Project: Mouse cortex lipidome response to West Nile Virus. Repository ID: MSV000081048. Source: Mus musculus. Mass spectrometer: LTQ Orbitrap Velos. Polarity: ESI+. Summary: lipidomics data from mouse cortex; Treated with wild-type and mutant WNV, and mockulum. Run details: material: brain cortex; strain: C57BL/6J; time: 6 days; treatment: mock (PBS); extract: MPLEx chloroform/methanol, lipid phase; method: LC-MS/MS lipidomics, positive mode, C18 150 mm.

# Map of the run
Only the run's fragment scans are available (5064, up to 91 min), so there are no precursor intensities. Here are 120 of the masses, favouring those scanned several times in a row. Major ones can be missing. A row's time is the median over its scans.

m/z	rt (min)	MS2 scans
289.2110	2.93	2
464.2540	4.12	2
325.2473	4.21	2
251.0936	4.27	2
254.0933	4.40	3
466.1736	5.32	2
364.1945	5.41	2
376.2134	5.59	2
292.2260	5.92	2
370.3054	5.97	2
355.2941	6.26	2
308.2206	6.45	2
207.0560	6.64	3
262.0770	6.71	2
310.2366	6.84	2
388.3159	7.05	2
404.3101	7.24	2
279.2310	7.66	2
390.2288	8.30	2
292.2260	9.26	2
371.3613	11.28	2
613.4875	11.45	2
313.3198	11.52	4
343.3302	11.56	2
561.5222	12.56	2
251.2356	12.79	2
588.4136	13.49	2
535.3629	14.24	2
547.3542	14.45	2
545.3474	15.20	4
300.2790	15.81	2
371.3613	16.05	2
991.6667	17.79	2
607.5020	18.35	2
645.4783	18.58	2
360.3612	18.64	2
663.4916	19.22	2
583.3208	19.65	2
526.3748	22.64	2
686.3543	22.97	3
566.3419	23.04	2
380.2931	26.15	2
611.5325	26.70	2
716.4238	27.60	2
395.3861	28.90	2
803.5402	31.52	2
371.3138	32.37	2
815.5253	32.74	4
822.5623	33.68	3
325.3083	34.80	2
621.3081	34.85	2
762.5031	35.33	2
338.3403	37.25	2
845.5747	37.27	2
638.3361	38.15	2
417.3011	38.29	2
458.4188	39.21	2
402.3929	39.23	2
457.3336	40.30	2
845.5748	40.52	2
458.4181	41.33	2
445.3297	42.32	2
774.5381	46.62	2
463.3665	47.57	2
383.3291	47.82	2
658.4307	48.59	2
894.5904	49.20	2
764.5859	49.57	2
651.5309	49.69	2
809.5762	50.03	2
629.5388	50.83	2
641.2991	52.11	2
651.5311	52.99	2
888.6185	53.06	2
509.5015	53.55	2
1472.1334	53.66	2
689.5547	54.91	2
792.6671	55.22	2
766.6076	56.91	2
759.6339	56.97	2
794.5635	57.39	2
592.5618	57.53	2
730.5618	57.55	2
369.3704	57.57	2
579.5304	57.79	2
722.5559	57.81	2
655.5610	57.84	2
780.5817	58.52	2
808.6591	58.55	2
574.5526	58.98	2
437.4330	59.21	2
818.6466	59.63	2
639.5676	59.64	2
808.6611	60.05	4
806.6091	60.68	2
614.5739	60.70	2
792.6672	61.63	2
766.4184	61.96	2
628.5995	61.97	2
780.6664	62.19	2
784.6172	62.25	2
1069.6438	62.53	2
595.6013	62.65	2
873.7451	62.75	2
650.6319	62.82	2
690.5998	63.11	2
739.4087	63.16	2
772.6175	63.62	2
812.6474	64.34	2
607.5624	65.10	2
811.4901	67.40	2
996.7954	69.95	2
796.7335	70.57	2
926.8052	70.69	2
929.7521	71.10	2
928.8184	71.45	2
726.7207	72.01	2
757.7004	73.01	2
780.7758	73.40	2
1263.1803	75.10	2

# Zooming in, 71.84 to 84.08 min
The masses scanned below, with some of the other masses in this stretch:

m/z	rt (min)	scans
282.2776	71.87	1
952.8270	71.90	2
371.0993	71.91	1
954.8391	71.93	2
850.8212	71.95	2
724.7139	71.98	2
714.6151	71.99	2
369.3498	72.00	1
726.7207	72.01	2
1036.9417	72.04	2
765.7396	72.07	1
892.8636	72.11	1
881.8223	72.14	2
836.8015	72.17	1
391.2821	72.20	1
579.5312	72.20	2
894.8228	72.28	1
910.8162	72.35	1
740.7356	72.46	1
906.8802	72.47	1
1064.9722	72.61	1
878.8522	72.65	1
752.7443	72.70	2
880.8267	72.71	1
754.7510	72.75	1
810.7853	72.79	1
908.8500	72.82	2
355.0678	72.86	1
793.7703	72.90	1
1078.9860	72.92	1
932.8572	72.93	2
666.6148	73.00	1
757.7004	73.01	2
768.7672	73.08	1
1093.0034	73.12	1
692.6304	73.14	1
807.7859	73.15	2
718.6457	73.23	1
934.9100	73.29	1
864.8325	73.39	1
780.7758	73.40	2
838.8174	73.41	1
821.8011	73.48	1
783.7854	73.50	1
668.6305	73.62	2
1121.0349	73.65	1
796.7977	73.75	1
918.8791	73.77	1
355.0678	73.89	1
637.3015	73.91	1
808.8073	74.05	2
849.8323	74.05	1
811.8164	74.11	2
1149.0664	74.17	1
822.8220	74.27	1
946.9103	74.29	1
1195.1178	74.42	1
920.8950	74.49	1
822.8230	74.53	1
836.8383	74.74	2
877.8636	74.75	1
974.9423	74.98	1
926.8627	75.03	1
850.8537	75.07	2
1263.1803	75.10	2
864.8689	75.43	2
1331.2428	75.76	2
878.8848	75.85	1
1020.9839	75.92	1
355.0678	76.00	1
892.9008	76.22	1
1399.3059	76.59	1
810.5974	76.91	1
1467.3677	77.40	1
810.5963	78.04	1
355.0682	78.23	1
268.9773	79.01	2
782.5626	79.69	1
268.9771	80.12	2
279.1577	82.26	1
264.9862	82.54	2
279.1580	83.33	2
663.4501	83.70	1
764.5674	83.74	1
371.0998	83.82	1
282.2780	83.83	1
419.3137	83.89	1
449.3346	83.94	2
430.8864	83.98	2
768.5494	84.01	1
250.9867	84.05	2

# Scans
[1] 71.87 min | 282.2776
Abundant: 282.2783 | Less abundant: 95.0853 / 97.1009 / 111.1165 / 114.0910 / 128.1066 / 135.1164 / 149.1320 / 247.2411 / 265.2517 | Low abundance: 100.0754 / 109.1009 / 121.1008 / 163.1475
Tentatively the lipid FA 18:1 amide (C18H35NO, [M+H]+).
Assigned peaks:
- 95.0853 C7H11+
- 97.1009 C7H13+
- 100.0754 C5H10NO+
- 109.1009 C8H13+
- 111.1165 C8H15+
- 114.0910 C6H12NO+
- 121.1008 C9H13+
- 128.1066 C7H14NO+
- 135.1164 C10H15+
- 149.1320 C11H17+
- 247.2411 C18H31+ loss of H2O + NH3
- 265.2517 C18H33O+ loss of NH3
- 282.2783 C18H36NO+ (precursor)

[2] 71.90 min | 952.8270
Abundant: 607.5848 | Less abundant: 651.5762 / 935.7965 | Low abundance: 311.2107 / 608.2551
Tentative composition C61H110NO6+.

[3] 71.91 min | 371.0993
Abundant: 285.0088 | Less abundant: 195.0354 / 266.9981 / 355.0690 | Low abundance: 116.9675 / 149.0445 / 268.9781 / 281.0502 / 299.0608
Likely siloxane background ion.

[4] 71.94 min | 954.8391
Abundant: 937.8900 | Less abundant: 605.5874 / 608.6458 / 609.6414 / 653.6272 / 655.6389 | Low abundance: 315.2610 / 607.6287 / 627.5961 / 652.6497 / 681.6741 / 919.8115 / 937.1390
Tentative composition C61H112NO6+. Likely class: Glycerolipids. A better scan would help confirm this.
Assigned peaks:
- 655.6389 C45H83O2+
- 681.6741 C44H89O4+
- 919.8115 C61H107O5+ loss of H2O + NH3

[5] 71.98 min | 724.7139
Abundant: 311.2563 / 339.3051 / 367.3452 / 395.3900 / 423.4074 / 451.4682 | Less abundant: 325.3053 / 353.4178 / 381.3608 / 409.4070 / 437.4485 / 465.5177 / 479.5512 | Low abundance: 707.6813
Tentative composition C46H94NO4+.
Assigned peaks:
- 311.2563 C19H35O3+
- 339.3051 C25H39+

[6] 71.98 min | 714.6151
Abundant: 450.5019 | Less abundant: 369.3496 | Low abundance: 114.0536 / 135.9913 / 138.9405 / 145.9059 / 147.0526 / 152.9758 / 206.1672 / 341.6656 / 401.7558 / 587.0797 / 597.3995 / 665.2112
Tentative composition C49H80NO2+.
Assigned peaks:
- 369.3496 C27H45+
- 450.5019 C31H64N+

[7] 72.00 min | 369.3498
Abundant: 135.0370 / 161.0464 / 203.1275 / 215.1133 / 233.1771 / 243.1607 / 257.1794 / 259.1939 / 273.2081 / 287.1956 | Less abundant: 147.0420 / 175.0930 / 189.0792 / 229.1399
Ion formula C27H45+; adduct and structure open. A better scan would help confirm this. Some main peaks are unassigned, so the spectrum may be mixed.

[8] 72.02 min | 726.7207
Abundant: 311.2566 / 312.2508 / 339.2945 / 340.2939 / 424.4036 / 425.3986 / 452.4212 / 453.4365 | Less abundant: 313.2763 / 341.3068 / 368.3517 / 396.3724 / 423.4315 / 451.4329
Tentative composition C46H94NO4+. What was isolated is the M+2 isotope of that ion.

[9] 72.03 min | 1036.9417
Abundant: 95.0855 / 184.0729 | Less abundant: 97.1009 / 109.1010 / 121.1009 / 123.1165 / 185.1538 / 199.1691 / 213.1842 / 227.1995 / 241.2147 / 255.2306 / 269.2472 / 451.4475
Fragments with one fitting formula: 123.1165 C9H15+, 121.1009 C9H13+, 109.1010 C8H13+, 97.1009 C7H13+, 95.0855 C7H11+.

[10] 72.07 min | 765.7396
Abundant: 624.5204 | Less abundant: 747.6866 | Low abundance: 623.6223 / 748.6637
Tentative composition C48H97N2O4+. This ion alone may not settle the call. Some main peaks are unassigned, so the spectrum may be mixed.

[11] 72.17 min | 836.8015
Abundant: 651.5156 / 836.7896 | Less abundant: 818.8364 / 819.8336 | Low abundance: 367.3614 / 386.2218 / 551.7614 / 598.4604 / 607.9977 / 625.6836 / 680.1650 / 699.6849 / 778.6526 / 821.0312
Tentative composition C53H106NO5+. A better scan would help confirm this.

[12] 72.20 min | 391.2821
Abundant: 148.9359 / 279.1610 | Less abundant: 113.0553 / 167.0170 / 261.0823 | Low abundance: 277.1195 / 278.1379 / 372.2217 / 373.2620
Tentative composition C24H39O4+. Some main peaks are unassigned, so the spectrum may be mixed.

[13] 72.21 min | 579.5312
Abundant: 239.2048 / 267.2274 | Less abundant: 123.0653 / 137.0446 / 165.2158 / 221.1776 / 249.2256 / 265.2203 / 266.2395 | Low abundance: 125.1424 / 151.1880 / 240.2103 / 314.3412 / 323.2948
Ion formula C37H71O4+; adduct and structure open. A better scan would help confirm this.

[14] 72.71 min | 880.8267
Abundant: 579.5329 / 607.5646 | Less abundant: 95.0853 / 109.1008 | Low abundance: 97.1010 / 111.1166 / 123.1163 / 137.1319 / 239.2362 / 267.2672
Lipid: TG 52:0 (C55H106O6, [M+NH4]+).
Assigned peaks:
- 95.0853 C7H11+
- 97.1010 C7H13+
- 109.1008 C8H13+
- 111.1166 C8H15+
- 123.1163 C9H15+
- 239.2362 C16H31O+
- 267.2672 C18H35O+
- 579.5329 C37H71O4+
- 607.5646 C39H75O4+

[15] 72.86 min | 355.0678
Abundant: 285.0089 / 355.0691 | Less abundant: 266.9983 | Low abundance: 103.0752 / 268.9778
Likely siloxane background ion.

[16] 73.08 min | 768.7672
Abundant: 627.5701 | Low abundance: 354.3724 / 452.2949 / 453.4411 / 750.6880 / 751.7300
Tentative composition C49H100NO4+. What was isolated is the M+2 isotope of that ion.

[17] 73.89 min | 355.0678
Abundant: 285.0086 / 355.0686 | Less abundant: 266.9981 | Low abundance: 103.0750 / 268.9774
Likely siloxane background ion.

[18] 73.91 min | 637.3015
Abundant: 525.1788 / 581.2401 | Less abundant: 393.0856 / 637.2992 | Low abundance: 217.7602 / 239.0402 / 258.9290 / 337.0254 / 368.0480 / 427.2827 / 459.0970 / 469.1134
Neutral losses: C4H8 to 581.2401. Formula candidates: C27H50NaO15+, score 0.51. Top candidate: [M+Na]+ of C27H50O15. Under C27H50NaO15+: assigned product ions: 581.2401 C23H42NaO15+, 525.1788 C19H34NaO15+, 469.1134 C15H26NaO15+, 393.0856 C11H21O15+. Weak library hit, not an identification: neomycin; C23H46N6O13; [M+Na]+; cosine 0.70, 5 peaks.

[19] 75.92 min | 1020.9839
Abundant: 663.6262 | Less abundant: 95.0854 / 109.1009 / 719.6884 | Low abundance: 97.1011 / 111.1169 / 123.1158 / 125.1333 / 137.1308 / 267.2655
[M+NH4]+ of TG 62:0, C65H126O6 (rule-based lipid annotation).
Assigned peaks:
- 95.0854 C7H11+
- 97.1011 C7H13+
- 109.1009 C8H13+
- 111.1169 C8H15+
- 123.1158 C9H15+
- 663.6262 C43H83O4+
- 719.6884 C47H91O4+

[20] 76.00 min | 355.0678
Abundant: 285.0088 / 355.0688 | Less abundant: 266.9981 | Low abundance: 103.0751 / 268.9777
Likely siloxane background ion.

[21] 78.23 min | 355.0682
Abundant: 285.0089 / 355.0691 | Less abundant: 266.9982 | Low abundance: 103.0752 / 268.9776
Likely siloxane background ion.

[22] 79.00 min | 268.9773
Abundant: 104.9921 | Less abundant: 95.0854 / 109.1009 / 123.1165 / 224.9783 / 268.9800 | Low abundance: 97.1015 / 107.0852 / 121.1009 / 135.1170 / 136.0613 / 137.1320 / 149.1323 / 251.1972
No annotation.

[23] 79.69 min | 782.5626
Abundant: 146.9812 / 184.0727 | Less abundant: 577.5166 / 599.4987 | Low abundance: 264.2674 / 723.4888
Ion formula C42H82NNaO8P+; adduct and structure open. Likely class: Glycerophospholipids.
Assigned peaks:
- 146.9812 C2H5NaO4P+
- 264.2674 C18H34N+
- 599.4987 C37H68NaO4+
- 723.4888 C39H73NaO8P+ loss of C3H9N

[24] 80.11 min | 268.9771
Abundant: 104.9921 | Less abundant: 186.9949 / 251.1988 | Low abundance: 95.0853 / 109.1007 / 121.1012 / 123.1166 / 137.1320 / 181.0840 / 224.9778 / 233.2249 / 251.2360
Unknown.

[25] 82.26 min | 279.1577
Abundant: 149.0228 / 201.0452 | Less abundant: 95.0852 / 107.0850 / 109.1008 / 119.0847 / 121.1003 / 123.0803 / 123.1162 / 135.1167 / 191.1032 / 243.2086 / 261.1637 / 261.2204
Ion C16H23O4+, likely [M+H]+ of C16H22O4; structure open. Likely class: Benzene and substituted derivatives.
Assigned peaks:
- 95.0852 C7H11+
- 107.0850 C8H11+
- 109.1008 C8H13+
- 119.0847 C9H11+
- 121.1003 C9H13+
- 123.0803 C8H11O+
- 123.1162 C9H15+
- 135.1167 C10H15+
- 149.0228 C8H5O3+

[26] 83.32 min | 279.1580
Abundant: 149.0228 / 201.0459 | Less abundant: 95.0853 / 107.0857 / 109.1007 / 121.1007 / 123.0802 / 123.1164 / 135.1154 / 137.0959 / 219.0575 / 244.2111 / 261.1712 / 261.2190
Ion C16H23O4+, likely [M+H]+ of C16H22O4; structure open. Likely class: Benzene and substituted derivatives.
Assigned peaks:
- 95.0853 C7H11+
- 107.0857 C8H11+
- 109.1007 C8H13+
- 121.1007 C9H13+
- 123.0802 C8H11O+
- 123.1164 C9H15+
- 137.0959 C9H13O+
- 149.0228 C8H5O3+

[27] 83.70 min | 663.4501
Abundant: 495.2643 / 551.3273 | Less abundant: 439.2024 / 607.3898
[M+H]+ of C42H63O4P, probably Tris(2,4-di-tert-butylphenyl)phosphate, CC(C)(C)c1ccc(OP(=O)(Oc2ccc(C(C)(C)C)cc2C(C)(C)C)Oc2ccc(C(C)(C)C)cc2C(C)(C)C)c(C(C)(C)C)c1. Likely class: Organic phosphoric acids and derivatives.
Assigned peaks:
- 439.2024 C26H32O4P+
- 495.2643 C30H40O4P+
- 551.3273 C34H48O4P+
- 607.3898 C38H56O4P+ loss of C4H8
Structure candidates for C42H63O4P [M+H]+, most likely first:
- Tris(2,4-di-tert-butylphenyl)phosphate, CC(C)(C)c1ccc(OP(=O)(Oc2ccc(C(C)(C)C)cc2C(C)(C)C)Oc2ccc(C(C)(C)C)cc2C(C)(C)C)c(C(C)(C)C)c1 80%
- tris(3,5-ditert-butylphenyl) phosphate, CC(C)(C)c1cc(OP(=O)(Oc2cc(C(C)(C)C)cc(C(C)(C)C)c2)Oc2cc(C(C)(C)C)cc(C(C)(C)C)c2)cc(C(C)(C)C)c1 4%
- other 16%

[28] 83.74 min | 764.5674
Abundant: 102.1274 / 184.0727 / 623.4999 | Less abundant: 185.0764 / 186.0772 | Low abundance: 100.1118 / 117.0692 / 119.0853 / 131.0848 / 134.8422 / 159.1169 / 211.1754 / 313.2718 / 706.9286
Fragments with one fitting formula: 131.0848 C10H11+, 119.0853 C9H11+, 102.1274 C6H16N+, 100.1118 C6H14N+.

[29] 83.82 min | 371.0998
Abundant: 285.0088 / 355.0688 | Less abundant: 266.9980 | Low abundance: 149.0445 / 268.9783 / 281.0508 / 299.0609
Likely siloxane background ion. A better scan would help confirm this.

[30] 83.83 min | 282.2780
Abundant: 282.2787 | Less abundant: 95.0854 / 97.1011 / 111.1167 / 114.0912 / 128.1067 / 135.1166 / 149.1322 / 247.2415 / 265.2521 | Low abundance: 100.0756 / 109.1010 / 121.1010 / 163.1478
Tentatively the lipid FA 18:1 amide (C18H35NO, [M+H]+).
Assigned peaks:
- 95.0854 C7H11+
- 97.1011 C7H13+
- 100.0756 C5H10NO+
- 109.1010 C8H13+
- 111.1167 C8H15+
- 114.0912 C6H12NO+
- 121.1010 C9H13+
- 128.1067 C7H14NO+
- 135.1166 C10H15+
- 149.1322 C11H17+
- 247.2415 C18H31+ loss of H2O + NH3
- 265.2521 C18H33O+ loss of NH3
- 282.2787 C18H36NO+ (precursor)

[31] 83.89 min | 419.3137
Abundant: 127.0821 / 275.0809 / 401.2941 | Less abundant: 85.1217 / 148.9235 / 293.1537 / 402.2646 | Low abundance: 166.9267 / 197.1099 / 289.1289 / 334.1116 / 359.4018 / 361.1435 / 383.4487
Tentative composition C26H43O4+. A better scan would help confirm this. Some main peaks are unassigned, so the spectrum may be mixed.

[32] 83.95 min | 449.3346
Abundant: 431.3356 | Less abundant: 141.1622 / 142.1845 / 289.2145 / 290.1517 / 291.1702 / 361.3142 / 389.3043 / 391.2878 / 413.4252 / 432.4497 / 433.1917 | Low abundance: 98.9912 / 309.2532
Tentative composition C26H45N2O4+. A better scan would help confirm this.

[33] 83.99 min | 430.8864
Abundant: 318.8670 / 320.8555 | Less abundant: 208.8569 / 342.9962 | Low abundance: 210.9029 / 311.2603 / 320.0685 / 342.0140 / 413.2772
Likely inorganic or metal-containing ion.

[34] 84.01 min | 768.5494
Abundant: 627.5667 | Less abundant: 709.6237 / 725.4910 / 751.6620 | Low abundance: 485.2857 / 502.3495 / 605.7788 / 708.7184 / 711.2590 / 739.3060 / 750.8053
Tentative composition C43H79NO8P+.
Assigned peaks:
- 627.5667 C42H75O3+

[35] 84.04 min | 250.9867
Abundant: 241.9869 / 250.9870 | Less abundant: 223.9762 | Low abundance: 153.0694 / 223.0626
Likely inorganic or metal-containing ion.

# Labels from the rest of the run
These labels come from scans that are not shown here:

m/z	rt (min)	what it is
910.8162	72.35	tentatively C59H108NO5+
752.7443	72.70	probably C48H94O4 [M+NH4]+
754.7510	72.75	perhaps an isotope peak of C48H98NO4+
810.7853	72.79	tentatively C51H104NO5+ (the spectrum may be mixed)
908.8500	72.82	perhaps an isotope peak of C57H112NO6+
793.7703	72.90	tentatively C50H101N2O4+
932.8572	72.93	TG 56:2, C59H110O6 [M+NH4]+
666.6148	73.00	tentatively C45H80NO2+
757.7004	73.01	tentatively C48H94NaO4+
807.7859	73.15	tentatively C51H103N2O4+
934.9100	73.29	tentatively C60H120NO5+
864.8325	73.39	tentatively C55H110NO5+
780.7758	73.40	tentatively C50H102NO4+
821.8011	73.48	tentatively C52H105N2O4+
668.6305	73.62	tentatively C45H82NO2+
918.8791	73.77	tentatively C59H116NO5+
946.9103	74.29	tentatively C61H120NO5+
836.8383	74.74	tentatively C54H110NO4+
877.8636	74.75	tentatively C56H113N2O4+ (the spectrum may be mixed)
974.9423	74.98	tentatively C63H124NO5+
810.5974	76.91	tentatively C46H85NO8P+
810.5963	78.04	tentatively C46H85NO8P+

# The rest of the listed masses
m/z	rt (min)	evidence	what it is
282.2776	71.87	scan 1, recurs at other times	tentatively FA 18:1 amide, C18H35NO [M+H]+, usually a lab contaminant (perhaps background, or a peak's tail)
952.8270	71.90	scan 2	tentatively C61H110NO6+
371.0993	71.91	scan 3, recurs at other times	probably a siloxane background ion (perhaps background, or a peak's tail)
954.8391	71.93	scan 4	tentatively C61H112NO6+
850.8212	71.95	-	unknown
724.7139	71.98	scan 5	tentatively C46H94NO4+
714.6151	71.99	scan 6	tentatively C49H80NO2+
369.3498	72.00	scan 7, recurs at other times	probably C27H45+ (the spectrum may be mixed) (perhaps background, or a peak's tail)
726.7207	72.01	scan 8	perhaps an isotope peak of C46H94NO4+
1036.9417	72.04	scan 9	unknown
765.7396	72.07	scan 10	tentatively C48H97N2O4+ (the spectrum may be mixed)
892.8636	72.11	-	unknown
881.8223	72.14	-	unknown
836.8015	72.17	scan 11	tentatively C53H106NO5+
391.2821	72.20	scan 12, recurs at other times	tentatively C24H39O4+ (the spectrum may be mixed) (perhaps background, or a peak's tail)
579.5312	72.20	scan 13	probably C37H71O4+
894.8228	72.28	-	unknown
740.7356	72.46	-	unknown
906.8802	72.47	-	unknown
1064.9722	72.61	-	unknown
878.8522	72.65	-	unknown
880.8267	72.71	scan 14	TG 52:0, C55H106O6 [M+NH4]+
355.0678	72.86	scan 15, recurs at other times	probably a siloxane background ion (perhaps background, or a peak's tail)
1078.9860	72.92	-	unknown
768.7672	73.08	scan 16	perhaps an isotope peak of C49H100NO4+
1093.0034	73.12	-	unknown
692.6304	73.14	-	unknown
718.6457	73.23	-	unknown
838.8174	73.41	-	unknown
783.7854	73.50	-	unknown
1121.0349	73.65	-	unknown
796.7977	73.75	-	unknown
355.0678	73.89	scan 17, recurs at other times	probably a siloxane background ion (perhaps background, or a peak's tail)
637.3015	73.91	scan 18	unknown
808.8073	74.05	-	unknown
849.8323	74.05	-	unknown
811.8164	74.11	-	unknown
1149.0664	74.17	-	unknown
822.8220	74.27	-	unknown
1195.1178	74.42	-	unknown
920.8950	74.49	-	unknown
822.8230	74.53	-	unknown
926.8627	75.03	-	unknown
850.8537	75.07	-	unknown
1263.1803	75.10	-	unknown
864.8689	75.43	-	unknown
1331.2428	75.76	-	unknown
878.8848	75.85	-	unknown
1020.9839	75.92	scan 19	TG 62:0, C65H126O6 [M+NH4]+
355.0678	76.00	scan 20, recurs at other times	probably a siloxane background ion (perhaps background, or a peak's tail)
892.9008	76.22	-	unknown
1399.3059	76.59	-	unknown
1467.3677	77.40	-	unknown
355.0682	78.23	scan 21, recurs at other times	probably a siloxane background ion (perhaps background, or a peak's tail)
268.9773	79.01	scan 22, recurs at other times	unknown (perhaps background, or a peak's tail)
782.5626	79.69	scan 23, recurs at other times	C42H82NNaO8P+ (perhaps background, or a peak's tail)
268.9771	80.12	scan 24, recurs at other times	unknown (perhaps background, or a peak's tail)
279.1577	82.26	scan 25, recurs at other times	probably C16H22O4 [M+H]+ (perhaps background, or a peak's tail)
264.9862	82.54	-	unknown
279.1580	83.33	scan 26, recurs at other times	probably C16H22O4 [M+H]+ (perhaps background, or a peak's tail)
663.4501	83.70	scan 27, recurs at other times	likely Tris(2,4-di-tert-butylphenyl)phosphate, C42H63O4P [M+H]+, usually a lab contaminant (perhaps background, or a peak's tail)
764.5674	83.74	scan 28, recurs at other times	unknown (perhaps background, or a peak's tail)
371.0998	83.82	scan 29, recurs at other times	probably a siloxane background ion (perhaps background, or a peak's tail)
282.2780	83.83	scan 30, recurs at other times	tentatively FA 18:1 amide, C18H35NO [M+H]+, usually a lab contaminant (perhaps background, or a peak's tail)
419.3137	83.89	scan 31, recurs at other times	tentatively C26H43O4+ (the spectrum may be mixed) (perhaps background, or a peak's tail)
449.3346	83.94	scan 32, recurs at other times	tentatively C26H45N2O4+ (perhaps background, or a peak's tail)
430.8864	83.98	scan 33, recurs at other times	probably an inorganic or metal-containing ion (perhaps background, or a peak's tail)
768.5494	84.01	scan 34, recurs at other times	tentatively C43H79NO8P+ (perhaps background, or a peak's tail)
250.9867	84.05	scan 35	probably an inorganic or metal-containing ion